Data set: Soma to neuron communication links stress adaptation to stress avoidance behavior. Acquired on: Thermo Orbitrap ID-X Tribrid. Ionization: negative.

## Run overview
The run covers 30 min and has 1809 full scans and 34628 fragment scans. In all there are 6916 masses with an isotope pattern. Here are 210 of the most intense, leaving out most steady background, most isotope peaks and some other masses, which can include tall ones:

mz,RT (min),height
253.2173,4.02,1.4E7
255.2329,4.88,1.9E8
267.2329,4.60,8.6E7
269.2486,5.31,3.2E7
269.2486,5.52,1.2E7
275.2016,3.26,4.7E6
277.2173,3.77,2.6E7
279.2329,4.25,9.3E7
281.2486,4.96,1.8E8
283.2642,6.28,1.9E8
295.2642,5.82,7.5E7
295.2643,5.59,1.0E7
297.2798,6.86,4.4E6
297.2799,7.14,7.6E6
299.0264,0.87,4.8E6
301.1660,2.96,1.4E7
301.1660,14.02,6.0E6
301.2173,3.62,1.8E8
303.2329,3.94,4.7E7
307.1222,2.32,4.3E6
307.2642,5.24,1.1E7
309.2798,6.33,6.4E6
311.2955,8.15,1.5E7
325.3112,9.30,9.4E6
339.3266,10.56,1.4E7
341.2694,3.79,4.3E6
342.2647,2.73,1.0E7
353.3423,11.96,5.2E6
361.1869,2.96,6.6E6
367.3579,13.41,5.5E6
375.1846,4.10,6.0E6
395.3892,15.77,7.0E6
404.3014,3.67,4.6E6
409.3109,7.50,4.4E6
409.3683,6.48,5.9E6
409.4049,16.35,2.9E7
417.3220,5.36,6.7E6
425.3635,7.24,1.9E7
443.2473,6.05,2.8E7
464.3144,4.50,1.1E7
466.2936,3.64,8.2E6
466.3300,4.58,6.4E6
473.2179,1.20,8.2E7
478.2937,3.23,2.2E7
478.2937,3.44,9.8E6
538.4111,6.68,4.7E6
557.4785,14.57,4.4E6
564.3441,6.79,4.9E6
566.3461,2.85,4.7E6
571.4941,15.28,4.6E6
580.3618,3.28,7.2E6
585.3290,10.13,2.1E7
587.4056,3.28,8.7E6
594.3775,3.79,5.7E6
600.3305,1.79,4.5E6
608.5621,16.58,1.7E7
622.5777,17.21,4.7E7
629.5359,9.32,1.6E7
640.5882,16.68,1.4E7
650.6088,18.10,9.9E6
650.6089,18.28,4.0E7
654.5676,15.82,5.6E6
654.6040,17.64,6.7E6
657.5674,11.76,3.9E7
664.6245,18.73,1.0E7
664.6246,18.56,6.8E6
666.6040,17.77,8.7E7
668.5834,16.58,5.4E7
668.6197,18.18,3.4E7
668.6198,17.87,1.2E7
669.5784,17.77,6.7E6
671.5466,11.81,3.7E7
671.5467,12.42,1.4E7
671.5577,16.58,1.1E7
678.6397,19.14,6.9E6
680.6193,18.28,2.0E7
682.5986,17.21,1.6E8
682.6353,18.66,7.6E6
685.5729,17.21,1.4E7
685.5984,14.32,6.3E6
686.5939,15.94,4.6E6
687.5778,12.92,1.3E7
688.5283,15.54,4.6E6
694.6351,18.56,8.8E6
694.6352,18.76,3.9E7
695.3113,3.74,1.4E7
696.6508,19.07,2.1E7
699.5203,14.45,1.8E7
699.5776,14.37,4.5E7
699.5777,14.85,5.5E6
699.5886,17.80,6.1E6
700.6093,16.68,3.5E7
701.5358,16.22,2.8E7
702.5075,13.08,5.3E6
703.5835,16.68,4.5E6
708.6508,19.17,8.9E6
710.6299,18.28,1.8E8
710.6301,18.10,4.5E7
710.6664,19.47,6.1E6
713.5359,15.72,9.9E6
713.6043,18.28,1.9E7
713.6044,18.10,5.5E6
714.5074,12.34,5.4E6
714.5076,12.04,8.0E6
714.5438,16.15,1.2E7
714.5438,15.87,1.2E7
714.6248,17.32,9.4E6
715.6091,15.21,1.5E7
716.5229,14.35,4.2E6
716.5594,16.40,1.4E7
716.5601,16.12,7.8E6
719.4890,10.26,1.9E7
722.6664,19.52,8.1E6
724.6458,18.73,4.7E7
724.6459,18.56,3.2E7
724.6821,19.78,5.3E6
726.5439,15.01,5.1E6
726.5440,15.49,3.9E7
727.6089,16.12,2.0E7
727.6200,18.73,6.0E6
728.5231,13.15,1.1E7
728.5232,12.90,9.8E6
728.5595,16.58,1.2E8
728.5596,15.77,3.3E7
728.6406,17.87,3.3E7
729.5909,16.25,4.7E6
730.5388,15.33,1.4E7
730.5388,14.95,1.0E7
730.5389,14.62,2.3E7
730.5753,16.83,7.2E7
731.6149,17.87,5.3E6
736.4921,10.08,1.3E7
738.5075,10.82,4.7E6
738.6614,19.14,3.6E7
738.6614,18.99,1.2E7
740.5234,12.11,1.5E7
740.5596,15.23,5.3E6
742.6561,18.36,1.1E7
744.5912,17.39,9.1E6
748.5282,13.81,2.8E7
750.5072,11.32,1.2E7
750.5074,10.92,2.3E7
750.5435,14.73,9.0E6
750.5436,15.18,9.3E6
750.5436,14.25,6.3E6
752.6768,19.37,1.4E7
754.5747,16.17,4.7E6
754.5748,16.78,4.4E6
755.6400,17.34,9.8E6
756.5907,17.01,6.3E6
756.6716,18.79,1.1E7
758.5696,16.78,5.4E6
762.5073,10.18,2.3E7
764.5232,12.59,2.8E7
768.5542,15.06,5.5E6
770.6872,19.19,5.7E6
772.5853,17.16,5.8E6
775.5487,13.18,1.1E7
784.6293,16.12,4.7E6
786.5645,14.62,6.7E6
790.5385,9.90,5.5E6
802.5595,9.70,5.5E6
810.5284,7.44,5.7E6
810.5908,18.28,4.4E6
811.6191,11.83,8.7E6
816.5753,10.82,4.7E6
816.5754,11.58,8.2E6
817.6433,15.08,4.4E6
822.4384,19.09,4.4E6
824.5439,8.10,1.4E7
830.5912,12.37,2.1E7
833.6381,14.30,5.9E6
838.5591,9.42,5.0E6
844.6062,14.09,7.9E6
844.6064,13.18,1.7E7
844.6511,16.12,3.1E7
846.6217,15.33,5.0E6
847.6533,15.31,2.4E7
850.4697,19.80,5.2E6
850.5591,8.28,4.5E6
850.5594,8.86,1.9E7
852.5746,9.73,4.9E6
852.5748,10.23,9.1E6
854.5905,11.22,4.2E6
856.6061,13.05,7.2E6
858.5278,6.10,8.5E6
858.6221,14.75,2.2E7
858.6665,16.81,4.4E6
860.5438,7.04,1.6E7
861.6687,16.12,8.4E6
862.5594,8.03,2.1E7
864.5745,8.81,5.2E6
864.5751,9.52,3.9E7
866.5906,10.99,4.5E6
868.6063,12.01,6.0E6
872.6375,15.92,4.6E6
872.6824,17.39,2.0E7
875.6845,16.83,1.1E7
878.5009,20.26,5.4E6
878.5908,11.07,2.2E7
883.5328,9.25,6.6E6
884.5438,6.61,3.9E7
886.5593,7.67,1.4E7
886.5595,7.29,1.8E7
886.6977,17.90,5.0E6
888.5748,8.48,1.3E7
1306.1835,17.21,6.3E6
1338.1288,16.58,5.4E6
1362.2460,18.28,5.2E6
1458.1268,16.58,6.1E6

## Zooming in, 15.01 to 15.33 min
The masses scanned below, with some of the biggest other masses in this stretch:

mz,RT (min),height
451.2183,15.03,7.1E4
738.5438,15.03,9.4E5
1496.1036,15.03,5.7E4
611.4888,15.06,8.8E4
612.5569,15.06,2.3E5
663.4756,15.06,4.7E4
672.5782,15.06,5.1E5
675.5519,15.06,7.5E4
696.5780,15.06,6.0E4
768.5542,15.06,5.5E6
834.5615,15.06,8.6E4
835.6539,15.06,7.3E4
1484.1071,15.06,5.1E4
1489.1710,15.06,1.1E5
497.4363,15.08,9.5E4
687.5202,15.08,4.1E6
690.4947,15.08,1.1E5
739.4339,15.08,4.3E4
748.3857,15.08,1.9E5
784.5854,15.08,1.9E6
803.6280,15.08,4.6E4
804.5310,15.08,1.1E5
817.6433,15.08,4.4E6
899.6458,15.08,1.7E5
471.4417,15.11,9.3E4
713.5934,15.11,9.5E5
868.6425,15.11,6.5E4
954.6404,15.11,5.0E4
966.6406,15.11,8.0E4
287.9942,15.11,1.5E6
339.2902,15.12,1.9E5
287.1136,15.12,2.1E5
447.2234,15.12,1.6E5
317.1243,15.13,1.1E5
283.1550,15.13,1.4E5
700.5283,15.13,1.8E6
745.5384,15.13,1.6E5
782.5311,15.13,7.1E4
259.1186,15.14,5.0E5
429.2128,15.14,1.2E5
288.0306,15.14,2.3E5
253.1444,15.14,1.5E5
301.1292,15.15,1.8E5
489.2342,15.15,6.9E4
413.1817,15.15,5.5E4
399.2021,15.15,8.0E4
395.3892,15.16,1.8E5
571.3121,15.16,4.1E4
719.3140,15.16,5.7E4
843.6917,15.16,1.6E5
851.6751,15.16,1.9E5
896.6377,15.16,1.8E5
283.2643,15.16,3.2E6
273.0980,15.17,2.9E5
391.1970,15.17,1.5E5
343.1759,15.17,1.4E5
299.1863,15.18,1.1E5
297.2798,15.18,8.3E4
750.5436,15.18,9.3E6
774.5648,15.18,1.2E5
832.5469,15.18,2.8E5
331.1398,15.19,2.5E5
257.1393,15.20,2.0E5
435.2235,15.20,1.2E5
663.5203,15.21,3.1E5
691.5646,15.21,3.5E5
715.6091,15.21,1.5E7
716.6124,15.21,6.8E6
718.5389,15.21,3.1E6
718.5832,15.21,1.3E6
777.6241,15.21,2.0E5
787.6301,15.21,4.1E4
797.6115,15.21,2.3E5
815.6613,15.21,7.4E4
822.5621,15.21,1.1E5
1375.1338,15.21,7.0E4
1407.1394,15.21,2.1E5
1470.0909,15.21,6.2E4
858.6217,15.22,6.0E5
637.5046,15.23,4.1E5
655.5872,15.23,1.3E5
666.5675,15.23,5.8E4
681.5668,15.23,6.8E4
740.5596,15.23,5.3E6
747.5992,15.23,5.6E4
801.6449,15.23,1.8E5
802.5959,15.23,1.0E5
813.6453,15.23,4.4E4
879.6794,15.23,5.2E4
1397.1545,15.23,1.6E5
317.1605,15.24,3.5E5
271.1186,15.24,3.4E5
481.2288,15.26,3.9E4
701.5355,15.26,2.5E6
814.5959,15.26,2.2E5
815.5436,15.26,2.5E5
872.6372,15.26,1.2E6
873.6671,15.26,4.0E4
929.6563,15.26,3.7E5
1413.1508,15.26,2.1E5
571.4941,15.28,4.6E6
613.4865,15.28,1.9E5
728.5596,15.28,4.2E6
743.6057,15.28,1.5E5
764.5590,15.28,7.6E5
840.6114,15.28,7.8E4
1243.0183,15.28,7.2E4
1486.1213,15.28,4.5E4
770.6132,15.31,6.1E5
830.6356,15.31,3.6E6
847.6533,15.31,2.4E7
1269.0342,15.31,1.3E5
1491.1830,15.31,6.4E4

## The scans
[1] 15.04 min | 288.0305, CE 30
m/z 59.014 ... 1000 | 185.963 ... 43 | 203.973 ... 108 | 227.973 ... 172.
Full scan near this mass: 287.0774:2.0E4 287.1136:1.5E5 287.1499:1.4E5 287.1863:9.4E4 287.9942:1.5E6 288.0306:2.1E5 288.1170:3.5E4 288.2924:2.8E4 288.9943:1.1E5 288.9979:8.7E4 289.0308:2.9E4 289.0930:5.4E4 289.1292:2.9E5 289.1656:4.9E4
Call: Tentative formulas, best first: C11H12Cl2N3O2- 0.35. The spectrum may be mixed.

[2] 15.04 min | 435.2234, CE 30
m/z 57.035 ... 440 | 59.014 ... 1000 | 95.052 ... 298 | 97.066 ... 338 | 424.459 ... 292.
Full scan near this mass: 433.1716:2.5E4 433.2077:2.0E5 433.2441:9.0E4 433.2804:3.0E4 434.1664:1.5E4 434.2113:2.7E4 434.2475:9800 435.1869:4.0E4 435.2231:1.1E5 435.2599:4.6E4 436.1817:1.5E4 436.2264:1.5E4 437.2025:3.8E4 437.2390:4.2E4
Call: The ion is C20H35O10-. A better scan would help confirm this.
Assigned peaks:
  57.035: C3H5O-
  59.014: C2H3O2-
  97.066: C6H9O-

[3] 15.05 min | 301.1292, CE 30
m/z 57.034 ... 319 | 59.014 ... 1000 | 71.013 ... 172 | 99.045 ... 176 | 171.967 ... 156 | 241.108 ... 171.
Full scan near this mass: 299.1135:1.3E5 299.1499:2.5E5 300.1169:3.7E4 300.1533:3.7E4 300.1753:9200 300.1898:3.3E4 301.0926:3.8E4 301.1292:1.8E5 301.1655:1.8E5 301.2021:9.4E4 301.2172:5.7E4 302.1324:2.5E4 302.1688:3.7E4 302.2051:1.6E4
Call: Tentative composition C14H21O7-. The spectrum may be mixed.
Assigned peaks:
  57.034: C3H5O-
  59.014: C2H3O2-
  71.013: C3H3O2-
  99.045: C5H7O2-
  241.108: C12H17O5- (loss of C2H4O2)

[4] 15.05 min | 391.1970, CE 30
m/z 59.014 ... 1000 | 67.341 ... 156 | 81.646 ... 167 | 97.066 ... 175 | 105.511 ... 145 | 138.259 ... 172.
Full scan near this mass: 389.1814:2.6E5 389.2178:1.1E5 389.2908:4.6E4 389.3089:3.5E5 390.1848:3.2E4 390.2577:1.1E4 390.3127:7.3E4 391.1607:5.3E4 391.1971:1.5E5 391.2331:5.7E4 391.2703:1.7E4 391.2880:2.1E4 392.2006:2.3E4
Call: Tentative composition C18H31O9-. The spectrum may be mixed.
Assigned peaks:
  59.014: C2H3O2-
  97.066: C6H9O-

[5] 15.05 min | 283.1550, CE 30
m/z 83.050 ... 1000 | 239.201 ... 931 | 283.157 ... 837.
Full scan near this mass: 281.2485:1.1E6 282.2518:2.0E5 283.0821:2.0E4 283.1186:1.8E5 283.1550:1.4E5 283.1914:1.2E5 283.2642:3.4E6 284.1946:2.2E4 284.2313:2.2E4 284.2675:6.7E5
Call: The ion is C15H23O5-. A better scan would help confirm this. The spectrum may be mixed.
Assigned peaks:
  83.050: C5H7O-
  283.157: C15H23O5- (precursor)

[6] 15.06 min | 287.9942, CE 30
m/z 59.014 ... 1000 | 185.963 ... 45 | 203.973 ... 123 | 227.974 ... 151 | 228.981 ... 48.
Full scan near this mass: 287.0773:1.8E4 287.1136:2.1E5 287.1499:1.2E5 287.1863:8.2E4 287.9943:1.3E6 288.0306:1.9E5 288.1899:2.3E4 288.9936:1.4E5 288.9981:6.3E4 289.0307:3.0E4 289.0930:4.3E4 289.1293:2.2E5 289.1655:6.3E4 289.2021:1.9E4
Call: Mass differences fit C2H4O2 to 227.974. Tentative formulas, best first: C8H8N3O5P2- 0.59. Top candidate: [M-H]- of C8H9N3O5P2. Assuming C8H8N3O5P2-: assigned product ions: 227.974 C6H4N3O3P2-, 203.973 C4H4N3O3P2-, 59.014 C2H3O2-.

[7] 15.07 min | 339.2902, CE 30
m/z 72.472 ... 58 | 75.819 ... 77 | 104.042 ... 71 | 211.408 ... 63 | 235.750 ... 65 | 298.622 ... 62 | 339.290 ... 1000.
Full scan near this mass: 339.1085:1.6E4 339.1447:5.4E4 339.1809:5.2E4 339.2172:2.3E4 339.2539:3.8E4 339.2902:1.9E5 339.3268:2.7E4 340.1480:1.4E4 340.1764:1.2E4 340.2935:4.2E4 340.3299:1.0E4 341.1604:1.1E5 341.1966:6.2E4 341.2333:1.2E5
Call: Tentative composition C21H39O3-. A better scan would help confirm this. The spectrum may be mixed.

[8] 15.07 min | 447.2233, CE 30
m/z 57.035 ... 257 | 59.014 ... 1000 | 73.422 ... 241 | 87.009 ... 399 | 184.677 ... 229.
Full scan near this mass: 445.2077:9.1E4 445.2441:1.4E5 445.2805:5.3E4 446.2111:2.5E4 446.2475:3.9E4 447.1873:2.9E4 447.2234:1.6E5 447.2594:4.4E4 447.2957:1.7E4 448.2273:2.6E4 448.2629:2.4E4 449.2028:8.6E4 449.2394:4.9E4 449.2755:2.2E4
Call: The ion is C21H35O10-.
Assigned peaks:
  57.035: C3H5O-
  59.014: C2H3O2-
  87.009: C3H3O3-

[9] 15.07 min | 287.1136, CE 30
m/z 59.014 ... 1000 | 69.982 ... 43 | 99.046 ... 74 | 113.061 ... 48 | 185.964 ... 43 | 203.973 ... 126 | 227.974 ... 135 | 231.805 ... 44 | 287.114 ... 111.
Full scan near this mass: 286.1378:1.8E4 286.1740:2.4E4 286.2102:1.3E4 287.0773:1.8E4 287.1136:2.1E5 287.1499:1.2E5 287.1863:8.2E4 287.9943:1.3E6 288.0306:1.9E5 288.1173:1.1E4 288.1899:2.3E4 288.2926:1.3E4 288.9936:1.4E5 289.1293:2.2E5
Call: Tentative composition C13H19O7-. The spectrum may be mixed.
Assigned peaks:
  59.014: C2H3O2-
  99.046: C5H7O2-
  113.061: C6H9O2-
  287.114: C13H19O7- (precursor)

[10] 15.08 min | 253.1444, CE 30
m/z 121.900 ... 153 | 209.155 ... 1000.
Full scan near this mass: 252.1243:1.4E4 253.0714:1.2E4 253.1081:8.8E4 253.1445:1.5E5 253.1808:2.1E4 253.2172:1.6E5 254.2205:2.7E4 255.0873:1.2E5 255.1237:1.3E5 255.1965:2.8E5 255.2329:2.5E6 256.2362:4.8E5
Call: C14H21O4-; most likely C14H22O4 as [M-H]-. No structure assigned. A better scan would help confirm this. The spectrum may be mixed.
Assigned peaks:
  209.155: C13H21O2- (loss of CO2)
Candidates for C14H22O4 [M-H]-, with the chance of each:
  C=C1C(=O)OC(CCCCCCCC)C1C(=O)O, p=23%
  4-methyl-2-octyl-5-oxo-2H-furan-3-carboxylic acid, CCCCCCCCC1OC(=O)C(C)=C1C(=O)O, p=5%
  none of these, p=72%

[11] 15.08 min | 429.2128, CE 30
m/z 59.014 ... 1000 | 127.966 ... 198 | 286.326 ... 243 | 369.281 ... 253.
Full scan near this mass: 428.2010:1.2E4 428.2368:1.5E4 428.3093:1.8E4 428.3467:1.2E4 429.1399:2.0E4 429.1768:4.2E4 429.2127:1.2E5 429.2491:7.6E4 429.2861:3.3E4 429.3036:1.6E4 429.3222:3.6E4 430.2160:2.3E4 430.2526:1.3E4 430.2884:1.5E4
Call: Tentative composition C21H33O9-. A better scan would help confirm this. The spectrum may be mixed.
Assigned peaks:
  59.014: C2H3O2-

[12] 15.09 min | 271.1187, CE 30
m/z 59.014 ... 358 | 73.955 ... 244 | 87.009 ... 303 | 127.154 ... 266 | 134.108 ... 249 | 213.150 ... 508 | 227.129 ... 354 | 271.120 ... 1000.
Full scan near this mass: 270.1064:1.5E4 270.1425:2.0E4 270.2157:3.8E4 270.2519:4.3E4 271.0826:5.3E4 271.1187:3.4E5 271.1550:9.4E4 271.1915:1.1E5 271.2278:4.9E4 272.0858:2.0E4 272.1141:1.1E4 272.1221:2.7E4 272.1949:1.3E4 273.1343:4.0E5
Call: The ion is C13H19O6-. A better scan would help confirm this.

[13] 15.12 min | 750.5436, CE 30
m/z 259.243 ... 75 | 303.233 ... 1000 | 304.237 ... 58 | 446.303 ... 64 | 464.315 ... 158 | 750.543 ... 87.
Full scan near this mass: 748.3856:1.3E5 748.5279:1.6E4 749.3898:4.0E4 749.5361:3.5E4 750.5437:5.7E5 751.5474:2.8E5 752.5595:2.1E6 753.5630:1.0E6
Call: The ion is C43H77NO7P-. Class: Glycerophospholipids.
Assigned peaks:
  259.243: C19H31-
  303.233: C20H31O2-
  446.303: C23H45NO5P-
  464.315: C23H47NO6P-
  750.543: C43H77NO7P- (precursor)

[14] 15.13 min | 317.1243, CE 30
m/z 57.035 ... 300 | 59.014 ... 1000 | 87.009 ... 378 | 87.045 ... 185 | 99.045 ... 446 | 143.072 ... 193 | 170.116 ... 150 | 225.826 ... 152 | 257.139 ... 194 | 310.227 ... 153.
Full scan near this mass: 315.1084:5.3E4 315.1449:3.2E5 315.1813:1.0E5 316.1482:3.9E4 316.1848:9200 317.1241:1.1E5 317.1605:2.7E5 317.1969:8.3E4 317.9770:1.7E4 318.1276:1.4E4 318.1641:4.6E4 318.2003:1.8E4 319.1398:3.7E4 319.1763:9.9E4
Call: Tentative composition C14H21O8-. The spectrum may be mixed.
Assigned peaks:
  57.035: C3H5O-
  59.014: C2H3O2-
  87.009: C3H3O3-
  87.045: C4H7O2-
  99.045: C5H7O2-
  143.072: C7H11O3-

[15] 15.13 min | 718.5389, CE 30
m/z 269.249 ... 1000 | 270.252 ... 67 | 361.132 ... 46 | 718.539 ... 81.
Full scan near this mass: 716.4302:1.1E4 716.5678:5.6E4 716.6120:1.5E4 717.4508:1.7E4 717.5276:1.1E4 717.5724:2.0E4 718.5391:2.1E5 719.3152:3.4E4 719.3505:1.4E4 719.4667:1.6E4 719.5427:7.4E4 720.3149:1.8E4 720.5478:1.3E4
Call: Lipid: PE 17:0_17:0 (C39H78NO8P, [M-H]-). Branching and the place of the chain on the backbone are not determined.
Assigned peaks:
  269.249: C17H33O2-
  718.539: C39H77NO8P- (precursor)

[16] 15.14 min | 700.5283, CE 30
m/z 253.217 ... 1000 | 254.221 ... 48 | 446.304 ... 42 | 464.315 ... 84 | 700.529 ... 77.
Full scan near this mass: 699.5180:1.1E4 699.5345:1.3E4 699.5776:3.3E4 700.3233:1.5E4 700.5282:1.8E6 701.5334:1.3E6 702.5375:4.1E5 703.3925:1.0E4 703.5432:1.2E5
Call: C39H75NO7P-; most likely C39H76NO7P as [M-H]-. No structure assigned. Class: Glycerophospholipids.
Assigned peaks:
  253.217: C16H29O2-
  446.304: C23H45NO5P-
  464.315: C23H47NO6P-
  700.529: C39H75NO7P- (precursor)

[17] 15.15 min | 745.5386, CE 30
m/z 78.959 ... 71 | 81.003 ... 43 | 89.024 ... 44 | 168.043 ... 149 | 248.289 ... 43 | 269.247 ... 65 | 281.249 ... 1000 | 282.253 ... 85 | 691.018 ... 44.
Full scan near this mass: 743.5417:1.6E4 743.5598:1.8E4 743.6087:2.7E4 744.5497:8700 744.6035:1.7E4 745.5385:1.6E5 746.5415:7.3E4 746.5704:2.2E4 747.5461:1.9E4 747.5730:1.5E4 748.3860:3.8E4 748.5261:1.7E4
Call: C41H78O9P-; most likely C41H79O9P as [M-H]-. No structure assigned.
Assigned peaks:
  78.959: O3P-
  89.024: C3H5O3-
  168.043: C8H8O4-•
  281.249: C18H33O2-

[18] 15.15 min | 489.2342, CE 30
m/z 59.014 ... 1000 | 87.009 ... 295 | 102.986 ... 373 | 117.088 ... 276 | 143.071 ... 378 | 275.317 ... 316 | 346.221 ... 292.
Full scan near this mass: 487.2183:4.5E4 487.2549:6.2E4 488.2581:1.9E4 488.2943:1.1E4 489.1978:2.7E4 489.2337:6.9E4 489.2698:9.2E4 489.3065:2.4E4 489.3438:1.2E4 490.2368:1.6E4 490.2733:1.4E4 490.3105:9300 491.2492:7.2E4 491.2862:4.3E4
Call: Tentative composition C23H37O11-. This ion alone may not settle the call. The spectrum may be mixed.
Assigned peaks:
  59.014: C2H3O2-
  87.009: C3H3O3-
  143.071: C7H11O3-

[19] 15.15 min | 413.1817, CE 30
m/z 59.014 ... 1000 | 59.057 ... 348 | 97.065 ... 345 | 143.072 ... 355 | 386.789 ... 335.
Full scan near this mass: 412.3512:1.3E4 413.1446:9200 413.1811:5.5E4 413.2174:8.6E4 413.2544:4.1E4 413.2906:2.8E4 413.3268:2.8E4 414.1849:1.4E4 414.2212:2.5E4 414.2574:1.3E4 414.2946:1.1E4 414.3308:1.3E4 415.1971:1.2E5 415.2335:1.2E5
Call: Tentative composition C20H29O9-. The spectrum may be mixed.
Assigned peaks:
  59.014: C2H3O2-
  97.065: C6H9O-
  143.072: C7H11O3-

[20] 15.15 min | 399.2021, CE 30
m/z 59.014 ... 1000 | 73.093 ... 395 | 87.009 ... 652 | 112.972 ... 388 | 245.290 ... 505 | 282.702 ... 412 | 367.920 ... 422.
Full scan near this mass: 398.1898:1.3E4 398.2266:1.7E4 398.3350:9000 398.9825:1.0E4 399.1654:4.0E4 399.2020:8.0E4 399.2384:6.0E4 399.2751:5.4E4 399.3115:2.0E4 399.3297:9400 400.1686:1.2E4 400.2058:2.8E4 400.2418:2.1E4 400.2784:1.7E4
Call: Tentative composition C20H31O8-. Some main peaks are unassigned, so the spectrum may be mixed. The spectrum may be mixed.

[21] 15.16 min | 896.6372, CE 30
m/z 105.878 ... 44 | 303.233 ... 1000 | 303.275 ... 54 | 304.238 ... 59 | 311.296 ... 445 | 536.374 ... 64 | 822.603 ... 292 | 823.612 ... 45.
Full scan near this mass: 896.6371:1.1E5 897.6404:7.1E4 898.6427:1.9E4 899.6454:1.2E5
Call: PC 20:0_20:4, C48H88NO8P, [M+CH3COO]-; phosphatidylcholine by its class-specific fragments.
Assigned peaks:
  303.233: C20H31O2-
  311.296: C20H39O2-
  822.603: C47H85NO8P- (loss of C3H6O2)

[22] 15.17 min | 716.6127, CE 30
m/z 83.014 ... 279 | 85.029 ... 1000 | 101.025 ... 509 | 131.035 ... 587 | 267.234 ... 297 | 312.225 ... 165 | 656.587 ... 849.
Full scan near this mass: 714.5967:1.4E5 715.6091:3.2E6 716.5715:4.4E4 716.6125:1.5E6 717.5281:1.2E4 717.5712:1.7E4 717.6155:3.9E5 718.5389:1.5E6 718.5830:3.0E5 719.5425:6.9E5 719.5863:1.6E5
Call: C42H83O8-; most likely C40H80O6 as [M+CH3COO]-. No structure assigned. The selected precursor is its M+1 isotope peak.

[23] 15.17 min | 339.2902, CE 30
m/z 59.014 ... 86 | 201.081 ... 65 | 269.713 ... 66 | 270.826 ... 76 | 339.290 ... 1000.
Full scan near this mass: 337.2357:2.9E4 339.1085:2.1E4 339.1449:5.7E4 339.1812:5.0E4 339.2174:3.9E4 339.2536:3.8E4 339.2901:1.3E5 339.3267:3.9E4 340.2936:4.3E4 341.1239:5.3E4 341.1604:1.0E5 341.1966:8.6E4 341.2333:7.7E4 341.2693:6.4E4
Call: Tentative composition C21H39O3-. The spectrum may be mixed.

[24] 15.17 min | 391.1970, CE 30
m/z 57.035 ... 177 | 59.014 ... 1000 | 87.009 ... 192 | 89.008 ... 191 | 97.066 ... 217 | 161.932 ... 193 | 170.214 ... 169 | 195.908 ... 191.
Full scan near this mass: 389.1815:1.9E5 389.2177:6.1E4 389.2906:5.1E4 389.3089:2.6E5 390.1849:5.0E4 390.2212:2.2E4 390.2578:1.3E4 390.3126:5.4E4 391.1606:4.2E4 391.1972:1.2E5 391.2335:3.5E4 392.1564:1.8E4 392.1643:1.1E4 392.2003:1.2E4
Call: The ion is C18H31O9-.
Assigned peaks:
  57.035: C3H5O-
  59.014: C2H3O2-
  87.009: C3H3O3-
  97.066: C6H9O-

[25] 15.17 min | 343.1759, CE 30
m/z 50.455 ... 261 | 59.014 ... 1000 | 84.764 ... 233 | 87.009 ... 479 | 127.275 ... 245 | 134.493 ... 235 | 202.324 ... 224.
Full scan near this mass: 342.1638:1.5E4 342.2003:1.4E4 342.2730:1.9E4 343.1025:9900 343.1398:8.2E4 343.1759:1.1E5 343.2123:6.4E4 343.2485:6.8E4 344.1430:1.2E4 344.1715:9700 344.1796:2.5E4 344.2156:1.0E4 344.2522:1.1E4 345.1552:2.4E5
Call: The ion is C17H27O7-. The spectrum may be mixed.
Assigned peaks:
  59.014: C2H3O2-
  87.009: C3H3O3-

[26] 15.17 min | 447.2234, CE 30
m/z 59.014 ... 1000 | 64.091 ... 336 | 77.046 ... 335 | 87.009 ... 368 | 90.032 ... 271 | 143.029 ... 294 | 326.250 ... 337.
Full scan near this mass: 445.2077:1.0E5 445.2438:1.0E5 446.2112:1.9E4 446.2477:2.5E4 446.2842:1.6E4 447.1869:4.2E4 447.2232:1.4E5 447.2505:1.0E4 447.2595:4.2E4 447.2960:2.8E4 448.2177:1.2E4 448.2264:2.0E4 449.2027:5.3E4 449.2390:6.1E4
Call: Tentative composition C21H35O10-.
Assigned peaks:
  59.014: C2H3O2-
  87.009: C3H3O3-

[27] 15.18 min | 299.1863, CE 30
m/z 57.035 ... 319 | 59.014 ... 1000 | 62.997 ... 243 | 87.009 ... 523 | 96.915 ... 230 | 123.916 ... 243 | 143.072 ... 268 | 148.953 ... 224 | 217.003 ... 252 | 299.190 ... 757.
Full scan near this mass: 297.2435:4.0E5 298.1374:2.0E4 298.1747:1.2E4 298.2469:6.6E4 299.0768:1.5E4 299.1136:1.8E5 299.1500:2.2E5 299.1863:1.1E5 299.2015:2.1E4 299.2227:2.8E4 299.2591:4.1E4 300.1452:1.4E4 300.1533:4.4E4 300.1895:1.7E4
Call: Tentative formulas, best first: C16H27O5- 0.78. Assuming C16H27O5-: fragment formulas: 143.072 C7H11O3-, 87.009 C3H3O3-, 59.014 C2H3O2-, 57.035 C3H5O-. The spectrum may be mixed.

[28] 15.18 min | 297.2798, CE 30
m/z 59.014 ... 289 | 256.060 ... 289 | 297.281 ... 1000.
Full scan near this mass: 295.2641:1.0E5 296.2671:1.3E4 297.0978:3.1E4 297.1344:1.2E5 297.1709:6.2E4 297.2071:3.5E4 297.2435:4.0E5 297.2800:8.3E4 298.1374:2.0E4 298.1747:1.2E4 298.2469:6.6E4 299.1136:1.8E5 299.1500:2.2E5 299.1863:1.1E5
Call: The ion is C19H37O2-. A better scan would help confirm this. The spectrum may be mixed.
Assigned peaks:
  59.014: C2H3O2-
  297.281: C19H37O2- (precursor)

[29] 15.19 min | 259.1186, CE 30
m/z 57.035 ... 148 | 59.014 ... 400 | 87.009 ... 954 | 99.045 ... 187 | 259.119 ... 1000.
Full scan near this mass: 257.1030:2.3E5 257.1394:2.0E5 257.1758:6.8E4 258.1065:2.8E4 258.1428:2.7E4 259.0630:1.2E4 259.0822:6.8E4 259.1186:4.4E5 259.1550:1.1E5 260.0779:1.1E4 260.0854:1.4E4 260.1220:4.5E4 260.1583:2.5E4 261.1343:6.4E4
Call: The ion is C12H19O6-. Possibly formed in the source.
Assigned peaks:
  57.035: C3H5O-
  59.014: C2H3O2-
  87.009: C3H3O3-
  99.045: C5H7O2-
  259.119: C12H19O6- (precursor)

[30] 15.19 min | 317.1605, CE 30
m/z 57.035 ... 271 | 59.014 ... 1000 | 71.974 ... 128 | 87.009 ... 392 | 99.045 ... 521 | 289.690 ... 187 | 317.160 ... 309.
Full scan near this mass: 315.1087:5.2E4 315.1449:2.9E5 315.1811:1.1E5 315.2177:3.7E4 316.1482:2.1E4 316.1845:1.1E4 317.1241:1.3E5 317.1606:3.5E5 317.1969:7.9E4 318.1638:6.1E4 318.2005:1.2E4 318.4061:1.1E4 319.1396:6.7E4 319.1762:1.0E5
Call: The ion is C15H25O7-.
Assigned peaks:
  57.035: C3H5O-
  59.014: C2H3O2-
  87.009: C3H3O3-
  99.045: C5H7O2-
  317.160: C15H25O7- (precursor)

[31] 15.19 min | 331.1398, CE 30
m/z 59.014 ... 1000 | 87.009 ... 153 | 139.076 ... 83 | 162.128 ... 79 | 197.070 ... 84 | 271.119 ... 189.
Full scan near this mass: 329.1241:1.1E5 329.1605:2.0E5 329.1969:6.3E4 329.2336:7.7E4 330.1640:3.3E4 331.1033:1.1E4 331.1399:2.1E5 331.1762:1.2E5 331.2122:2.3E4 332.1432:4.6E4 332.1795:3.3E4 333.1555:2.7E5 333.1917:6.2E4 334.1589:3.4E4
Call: The ion is C15H23O8-.
Assigned peaks:
  59.014: C2H3O2-
  87.009: C3H3O3-
  139.076: C8H11O2-
  271.119: C13H19O6- (loss of C2H4O2)

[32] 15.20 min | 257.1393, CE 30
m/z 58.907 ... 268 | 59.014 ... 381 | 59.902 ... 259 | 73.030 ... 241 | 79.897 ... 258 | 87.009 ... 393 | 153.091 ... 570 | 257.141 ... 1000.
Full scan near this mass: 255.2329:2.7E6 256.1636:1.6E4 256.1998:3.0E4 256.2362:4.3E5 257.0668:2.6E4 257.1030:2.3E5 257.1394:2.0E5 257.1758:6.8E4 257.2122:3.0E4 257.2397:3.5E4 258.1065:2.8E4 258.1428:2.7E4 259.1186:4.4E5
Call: The ion is C13H21O5-.
Assigned peaks:
  59.014: C2H3O2-
  73.030: C3H5O2-
  87.009: C3H3O3-
  153.091: C9H13O2-
  257.141: C13H21O5- (precursor)

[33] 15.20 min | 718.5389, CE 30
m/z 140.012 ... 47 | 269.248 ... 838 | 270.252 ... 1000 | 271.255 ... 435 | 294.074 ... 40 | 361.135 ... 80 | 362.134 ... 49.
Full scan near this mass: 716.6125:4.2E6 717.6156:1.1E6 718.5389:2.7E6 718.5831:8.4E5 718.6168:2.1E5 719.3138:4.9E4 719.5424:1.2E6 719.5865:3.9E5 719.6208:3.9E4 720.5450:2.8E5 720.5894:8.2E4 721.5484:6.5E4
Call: PE 17:0_17:0, C39H78NO8P, [M-H]-; phosphatidylethanolamine by its class-specific fragments. Branching and the place of the chain on the backbone are not determined.
Assigned peaks:
  140.012: C2H7NO4P-
  269.248: C17H33O2-

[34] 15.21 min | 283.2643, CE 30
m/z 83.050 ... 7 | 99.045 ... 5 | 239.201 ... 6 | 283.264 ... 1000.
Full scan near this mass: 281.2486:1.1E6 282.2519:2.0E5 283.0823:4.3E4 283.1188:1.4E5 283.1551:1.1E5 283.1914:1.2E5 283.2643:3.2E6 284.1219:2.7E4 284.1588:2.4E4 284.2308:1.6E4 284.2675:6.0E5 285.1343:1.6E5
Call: The ion is C18H35O2-. Possibly formed in the source.
Assigned peaks:
  83.050: C5H7O-
  99.045: C5H7O2-
  239.201: C15H27O2- (loss of C3H8)
  283.264: C18H35O2- (precursor)

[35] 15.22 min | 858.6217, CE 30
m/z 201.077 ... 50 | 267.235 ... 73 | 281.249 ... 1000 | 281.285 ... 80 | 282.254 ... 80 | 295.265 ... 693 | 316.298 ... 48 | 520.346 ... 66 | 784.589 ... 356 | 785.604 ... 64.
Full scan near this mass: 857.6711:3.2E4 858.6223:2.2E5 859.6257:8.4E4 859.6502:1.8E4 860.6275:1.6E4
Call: PC 18:1_19:1, C45H86NO8P, [M+CH3COO]-; phosphatidylcholine by its class-specific fragments. Double-bond positions are not determined.
Assigned peaks:
  201.077: C9H13O5-
  281.249: C18H33O2-
  281.285: C19H37O-
  295.265: C19H35O2-
  784.589: C44H83NO8P- (loss of C3H6O2)

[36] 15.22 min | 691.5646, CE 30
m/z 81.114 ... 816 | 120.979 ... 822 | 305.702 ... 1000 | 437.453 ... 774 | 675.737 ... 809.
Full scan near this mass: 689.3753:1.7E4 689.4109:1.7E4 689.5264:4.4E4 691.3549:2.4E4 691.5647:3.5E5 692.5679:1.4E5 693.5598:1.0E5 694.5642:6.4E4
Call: Likely inorganic or metal-containing ion.

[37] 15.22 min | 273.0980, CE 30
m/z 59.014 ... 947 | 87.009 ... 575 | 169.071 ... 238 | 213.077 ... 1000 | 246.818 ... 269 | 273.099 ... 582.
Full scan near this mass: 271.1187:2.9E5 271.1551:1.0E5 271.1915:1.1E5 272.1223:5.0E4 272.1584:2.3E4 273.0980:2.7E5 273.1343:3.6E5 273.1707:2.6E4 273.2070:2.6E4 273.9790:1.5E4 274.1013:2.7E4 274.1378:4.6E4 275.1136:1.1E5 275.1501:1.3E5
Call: The ion is C12H17O7-.
Assigned peaks:
  59.014: C2H3O2-
  87.009: C3H3O3-
  169.071: C5H13O6-
  213.077: C10H13O5- (loss of C2H4O2)
  273.099: C12H17O7- (precursor)

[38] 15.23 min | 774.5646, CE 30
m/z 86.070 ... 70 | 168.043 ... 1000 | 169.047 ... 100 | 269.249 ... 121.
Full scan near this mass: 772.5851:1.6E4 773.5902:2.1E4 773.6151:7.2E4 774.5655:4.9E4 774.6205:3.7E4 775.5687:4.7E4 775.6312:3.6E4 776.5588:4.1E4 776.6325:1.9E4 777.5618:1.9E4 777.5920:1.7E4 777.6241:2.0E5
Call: Tentative composition C42H81NO9P-. This ion alone may not settle the call.
Assigned peaks:
  168.043: C4H11NO4P-
  269.249: C17H33O2-

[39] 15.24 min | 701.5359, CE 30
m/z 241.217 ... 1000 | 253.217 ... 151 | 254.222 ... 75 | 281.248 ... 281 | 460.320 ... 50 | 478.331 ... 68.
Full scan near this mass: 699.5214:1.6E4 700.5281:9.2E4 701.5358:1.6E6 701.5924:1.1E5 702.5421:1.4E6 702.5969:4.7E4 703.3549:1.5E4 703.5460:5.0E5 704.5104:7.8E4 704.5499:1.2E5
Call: C43H73O7- fits the precursor's mass; [M-H]- of C43H74O7. Structure not assigned.
Assigned peaks:
  241.217: C15H29O2-
  253.217: C16H29O2-
  281.248: C18H33O2-

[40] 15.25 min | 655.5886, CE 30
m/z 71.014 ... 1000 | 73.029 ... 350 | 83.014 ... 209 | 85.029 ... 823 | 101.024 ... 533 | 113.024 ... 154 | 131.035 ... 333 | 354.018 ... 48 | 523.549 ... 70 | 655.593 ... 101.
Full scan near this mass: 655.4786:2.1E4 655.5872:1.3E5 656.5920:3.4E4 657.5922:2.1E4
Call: Tentative formulas, best first: C40H79O6- 0.79. Assuming C40H79O6-: peaks explained: 131.035 C5H7O4-, 113.024 C5H5O3-, 101.024 C4H5O3-, 85.029 C4H5O2-, 83.014 C4H3O2-, 73.029 C3H5O2-, 71.014 C3H3O2-.

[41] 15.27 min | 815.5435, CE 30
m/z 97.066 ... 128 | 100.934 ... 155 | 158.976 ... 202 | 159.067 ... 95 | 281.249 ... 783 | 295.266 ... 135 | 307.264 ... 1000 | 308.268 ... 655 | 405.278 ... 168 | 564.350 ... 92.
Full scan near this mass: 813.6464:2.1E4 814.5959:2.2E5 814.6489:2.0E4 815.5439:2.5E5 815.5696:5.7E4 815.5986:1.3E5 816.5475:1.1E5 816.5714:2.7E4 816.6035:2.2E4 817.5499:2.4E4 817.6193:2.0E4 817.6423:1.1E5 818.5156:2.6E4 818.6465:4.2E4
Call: No annotation.

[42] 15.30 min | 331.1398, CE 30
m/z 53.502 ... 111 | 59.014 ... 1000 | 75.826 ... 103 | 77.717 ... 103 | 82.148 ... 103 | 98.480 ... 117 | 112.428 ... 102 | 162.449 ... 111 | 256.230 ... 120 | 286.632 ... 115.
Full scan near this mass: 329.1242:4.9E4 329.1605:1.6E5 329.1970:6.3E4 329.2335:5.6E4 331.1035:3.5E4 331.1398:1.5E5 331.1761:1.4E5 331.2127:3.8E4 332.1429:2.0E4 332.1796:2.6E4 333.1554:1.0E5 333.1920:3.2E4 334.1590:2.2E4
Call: The ion is C15H23O8-. A better scan would help confirm this. The spectrum may be mixed.
Assigned peaks:
  59.014: C2H3O2-

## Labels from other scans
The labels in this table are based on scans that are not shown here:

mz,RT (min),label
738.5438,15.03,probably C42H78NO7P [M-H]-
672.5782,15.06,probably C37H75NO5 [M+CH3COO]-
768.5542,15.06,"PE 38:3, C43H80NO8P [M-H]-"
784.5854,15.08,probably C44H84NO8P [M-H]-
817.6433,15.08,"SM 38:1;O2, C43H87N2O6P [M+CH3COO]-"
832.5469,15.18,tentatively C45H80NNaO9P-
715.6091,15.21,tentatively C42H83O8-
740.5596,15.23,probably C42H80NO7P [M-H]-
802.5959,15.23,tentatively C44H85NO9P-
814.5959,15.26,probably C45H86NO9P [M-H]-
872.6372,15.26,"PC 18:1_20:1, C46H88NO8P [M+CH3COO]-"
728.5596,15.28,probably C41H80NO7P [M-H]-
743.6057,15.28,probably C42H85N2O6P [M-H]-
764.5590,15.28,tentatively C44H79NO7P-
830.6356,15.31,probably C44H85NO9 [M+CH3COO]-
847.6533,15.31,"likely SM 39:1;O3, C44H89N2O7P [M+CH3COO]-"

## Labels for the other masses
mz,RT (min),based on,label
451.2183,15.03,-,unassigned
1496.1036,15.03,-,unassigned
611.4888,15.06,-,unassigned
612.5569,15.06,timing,probably [M-H]- of the molecule that gives 672.5782 (C37H75NO5)
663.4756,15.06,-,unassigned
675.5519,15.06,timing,probably [M+NO3]- of the molecule that gives 672.5782 (C37H75NO5)
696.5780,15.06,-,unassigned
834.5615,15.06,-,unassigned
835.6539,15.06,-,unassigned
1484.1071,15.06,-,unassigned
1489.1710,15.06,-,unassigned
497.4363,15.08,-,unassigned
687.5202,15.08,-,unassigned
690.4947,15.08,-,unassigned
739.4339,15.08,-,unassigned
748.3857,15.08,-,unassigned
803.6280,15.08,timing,probably [M+HCOO]- of the molecule that gives 817.6433 (SM 38:1;O2)
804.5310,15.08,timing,probably [M+Cl]- of the molecule that gives 768.5542 (PE 38:3)
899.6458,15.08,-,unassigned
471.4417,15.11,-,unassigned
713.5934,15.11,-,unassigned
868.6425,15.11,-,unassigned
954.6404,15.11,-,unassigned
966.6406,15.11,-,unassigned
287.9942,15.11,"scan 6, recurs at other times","unassigned (perhaps background, or a peak's tail)"
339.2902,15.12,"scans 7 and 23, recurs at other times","tentatively C21H39O3- (the spectrum may be mixed) (perhaps background, or a peak's tail)"
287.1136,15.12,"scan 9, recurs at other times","tentatively C13H19O7- (the spectrum may be mixed) (perhaps background, or a peak's tail)"
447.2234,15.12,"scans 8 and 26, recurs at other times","C21H35O10- (perhaps background, or a peak's tail)"
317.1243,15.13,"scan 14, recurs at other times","tentatively C14H21O8- (the spectrum may be mixed) (perhaps background, or a peak's tail)"
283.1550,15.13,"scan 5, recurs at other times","probably C15H23O5- (the spectrum may be mixed) (perhaps background, or a peak's tail)"
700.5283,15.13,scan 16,probably C39H76NO7P [M-H]-
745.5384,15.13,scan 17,probably C41H79O9P [M-H]-
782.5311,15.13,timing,probably [M-H+CH3COONa]- of the molecule that gives 700.5283 (C39H76NO7P)
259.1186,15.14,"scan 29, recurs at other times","C12H19O6- (perhaps background, or a peak's tail)"
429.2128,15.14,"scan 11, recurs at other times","tentatively C21H33O9- (the spectrum may be mixed) (perhaps background, or a peak's tail)"
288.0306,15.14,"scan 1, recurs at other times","unassigned (perhaps background, or a peak's tail)"
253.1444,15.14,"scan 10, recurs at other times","probably C14H22O4 [M-H]- (the spectrum may be mixed) (perhaps background, or a peak's tail)"
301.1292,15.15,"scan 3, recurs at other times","tentatively C14H21O7- (the spectrum may be mixed) (perhaps background, or a peak's tail)"
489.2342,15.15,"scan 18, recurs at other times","tentatively C23H37O11- (the spectrum may be mixed) (perhaps background, or a peak's tail)"
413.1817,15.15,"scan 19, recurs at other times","tentatively C20H29O9- (the spectrum may be mixed) (perhaps background, or a peak's tail)"
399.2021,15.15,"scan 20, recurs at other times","tentatively C20H31O8- (the spectrum may be mixed) (perhaps background, or a peak's tail)"
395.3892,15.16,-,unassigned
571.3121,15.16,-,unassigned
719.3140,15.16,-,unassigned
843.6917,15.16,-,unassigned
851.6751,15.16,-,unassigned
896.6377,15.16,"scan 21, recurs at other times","PC 20:0_20:4, C48H88NO8P [M+CH3COO]- (perhaps background, or a peak's tail)"
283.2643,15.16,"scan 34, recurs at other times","C18H35O2- (perhaps background, or a peak's tail)"
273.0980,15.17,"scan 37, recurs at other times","C12H17O7- (perhaps background, or a peak's tail)"
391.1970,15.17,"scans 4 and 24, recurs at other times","tentatively C18H31O9- (the spectrum may be mixed) (perhaps background, or a peak's tail)"
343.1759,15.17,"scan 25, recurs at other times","C17H27O7- (the spectrum may be mixed) (perhaps background, or a peak's tail)"
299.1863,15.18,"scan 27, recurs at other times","unassigned (perhaps background, or a peak's tail)"
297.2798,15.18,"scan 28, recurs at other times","probably C19H37O2- (the spectrum may be mixed) (perhaps background, or a peak's tail)"
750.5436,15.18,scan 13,C43H77NO7P-
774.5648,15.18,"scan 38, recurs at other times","tentatively C42H81NO9P- (perhaps background, or a peak's tail)"
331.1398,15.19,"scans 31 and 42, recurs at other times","C15H23O8- (perhaps background, or a peak's tail)"
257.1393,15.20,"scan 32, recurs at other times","C13H21O5- (perhaps background, or a peak's tail)"
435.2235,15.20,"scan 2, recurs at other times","probably C20H35O10- (perhaps background, or a peak's tail)"
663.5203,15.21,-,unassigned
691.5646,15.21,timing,probably [M+Cl]- of the molecule that gives 715.6091 (tentatively C40H80O6)
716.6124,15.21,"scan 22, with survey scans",probably an isotope peak of 715.6091
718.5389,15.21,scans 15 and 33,"PE 17:0_17:0, C39H78NO8P [M-H]-"
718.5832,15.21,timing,probably [M+NO3]- of the molecule that gives 715.6091 (tentatively C40H80O6)
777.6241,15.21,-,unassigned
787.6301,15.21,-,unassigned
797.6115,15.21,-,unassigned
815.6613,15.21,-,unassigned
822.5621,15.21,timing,probably [M-H+CH3COONa]- of the molecule that gives 740.5596 (C42H80NO7P)
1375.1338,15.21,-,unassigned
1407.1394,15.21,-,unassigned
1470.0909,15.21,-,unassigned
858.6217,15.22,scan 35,"PC 18:1_19:1, C45H86NO8P [M+CH3COO]-"
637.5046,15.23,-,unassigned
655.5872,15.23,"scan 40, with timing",probably [M-H]- of the molecule that gives 715.6091 (tentatively C40H80O6)
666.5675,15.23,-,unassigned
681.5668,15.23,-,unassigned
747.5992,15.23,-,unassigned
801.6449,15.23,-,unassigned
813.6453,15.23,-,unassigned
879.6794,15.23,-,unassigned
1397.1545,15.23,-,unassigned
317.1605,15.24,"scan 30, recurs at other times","C15H25O7- (perhaps background, or a peak's tail)"
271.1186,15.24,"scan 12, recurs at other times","probably C13H19O6- (perhaps background, or a peak's tail)"
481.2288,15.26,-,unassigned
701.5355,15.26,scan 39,probably C43H74O7 [M-H]-
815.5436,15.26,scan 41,unassigned
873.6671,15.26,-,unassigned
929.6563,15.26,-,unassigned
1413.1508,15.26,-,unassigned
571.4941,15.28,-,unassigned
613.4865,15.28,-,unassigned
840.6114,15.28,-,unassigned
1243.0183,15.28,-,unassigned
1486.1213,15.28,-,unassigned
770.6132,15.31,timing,probably [M-H]- of the molecule that gives 830.6356 (C44H85NO9)
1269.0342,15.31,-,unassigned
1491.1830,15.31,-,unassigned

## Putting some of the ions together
- At 15.06 min, 2 masses probably come from one molecule, PE 38:3 (C43H80NO8P): 768.5542 [M-H]- and 804.5310 [M+Cl]-.
- At 15.06 min, 3 masses probably come from one molecule, C37H75NO5: 672.5782 [M+CH3COO]-, 612.5569 [M-H]- and 675.5519 [M+NO3]-.
- At 15.08 min, 2 masses probably come from one molecule, SM 38:1;O2 (C43H87N2O6P): 817.6433 [M+CH3COO]- and 803.6280 [M+HCOO]-.
- At 15.13 min, 2 masses probably come from one molecule, C39H76NO7P: 700.5283 [M-H]- and 782.5311 [M-H+CH3COONa]-.
- At 15.21 min, 4 masses probably come from one molecule, C40H80O6: 715.6091 [M+CH3COO]-, 655.5872 [M-H]-, 691.5646 [M+Cl]- and 718.5832 [M+NO3]-.
- At 15.23 min, 2 masses probably come from one molecule, C42H80NO7P: 740.5596 [M-H]- and 822.5621 [M-H+CH3COONa]-.
- At 15.31 min, 2 masses probably come from one molecule, C44H85NO9: 830.6356 [M+CH3COO]- and 770.6132 [M-H]-.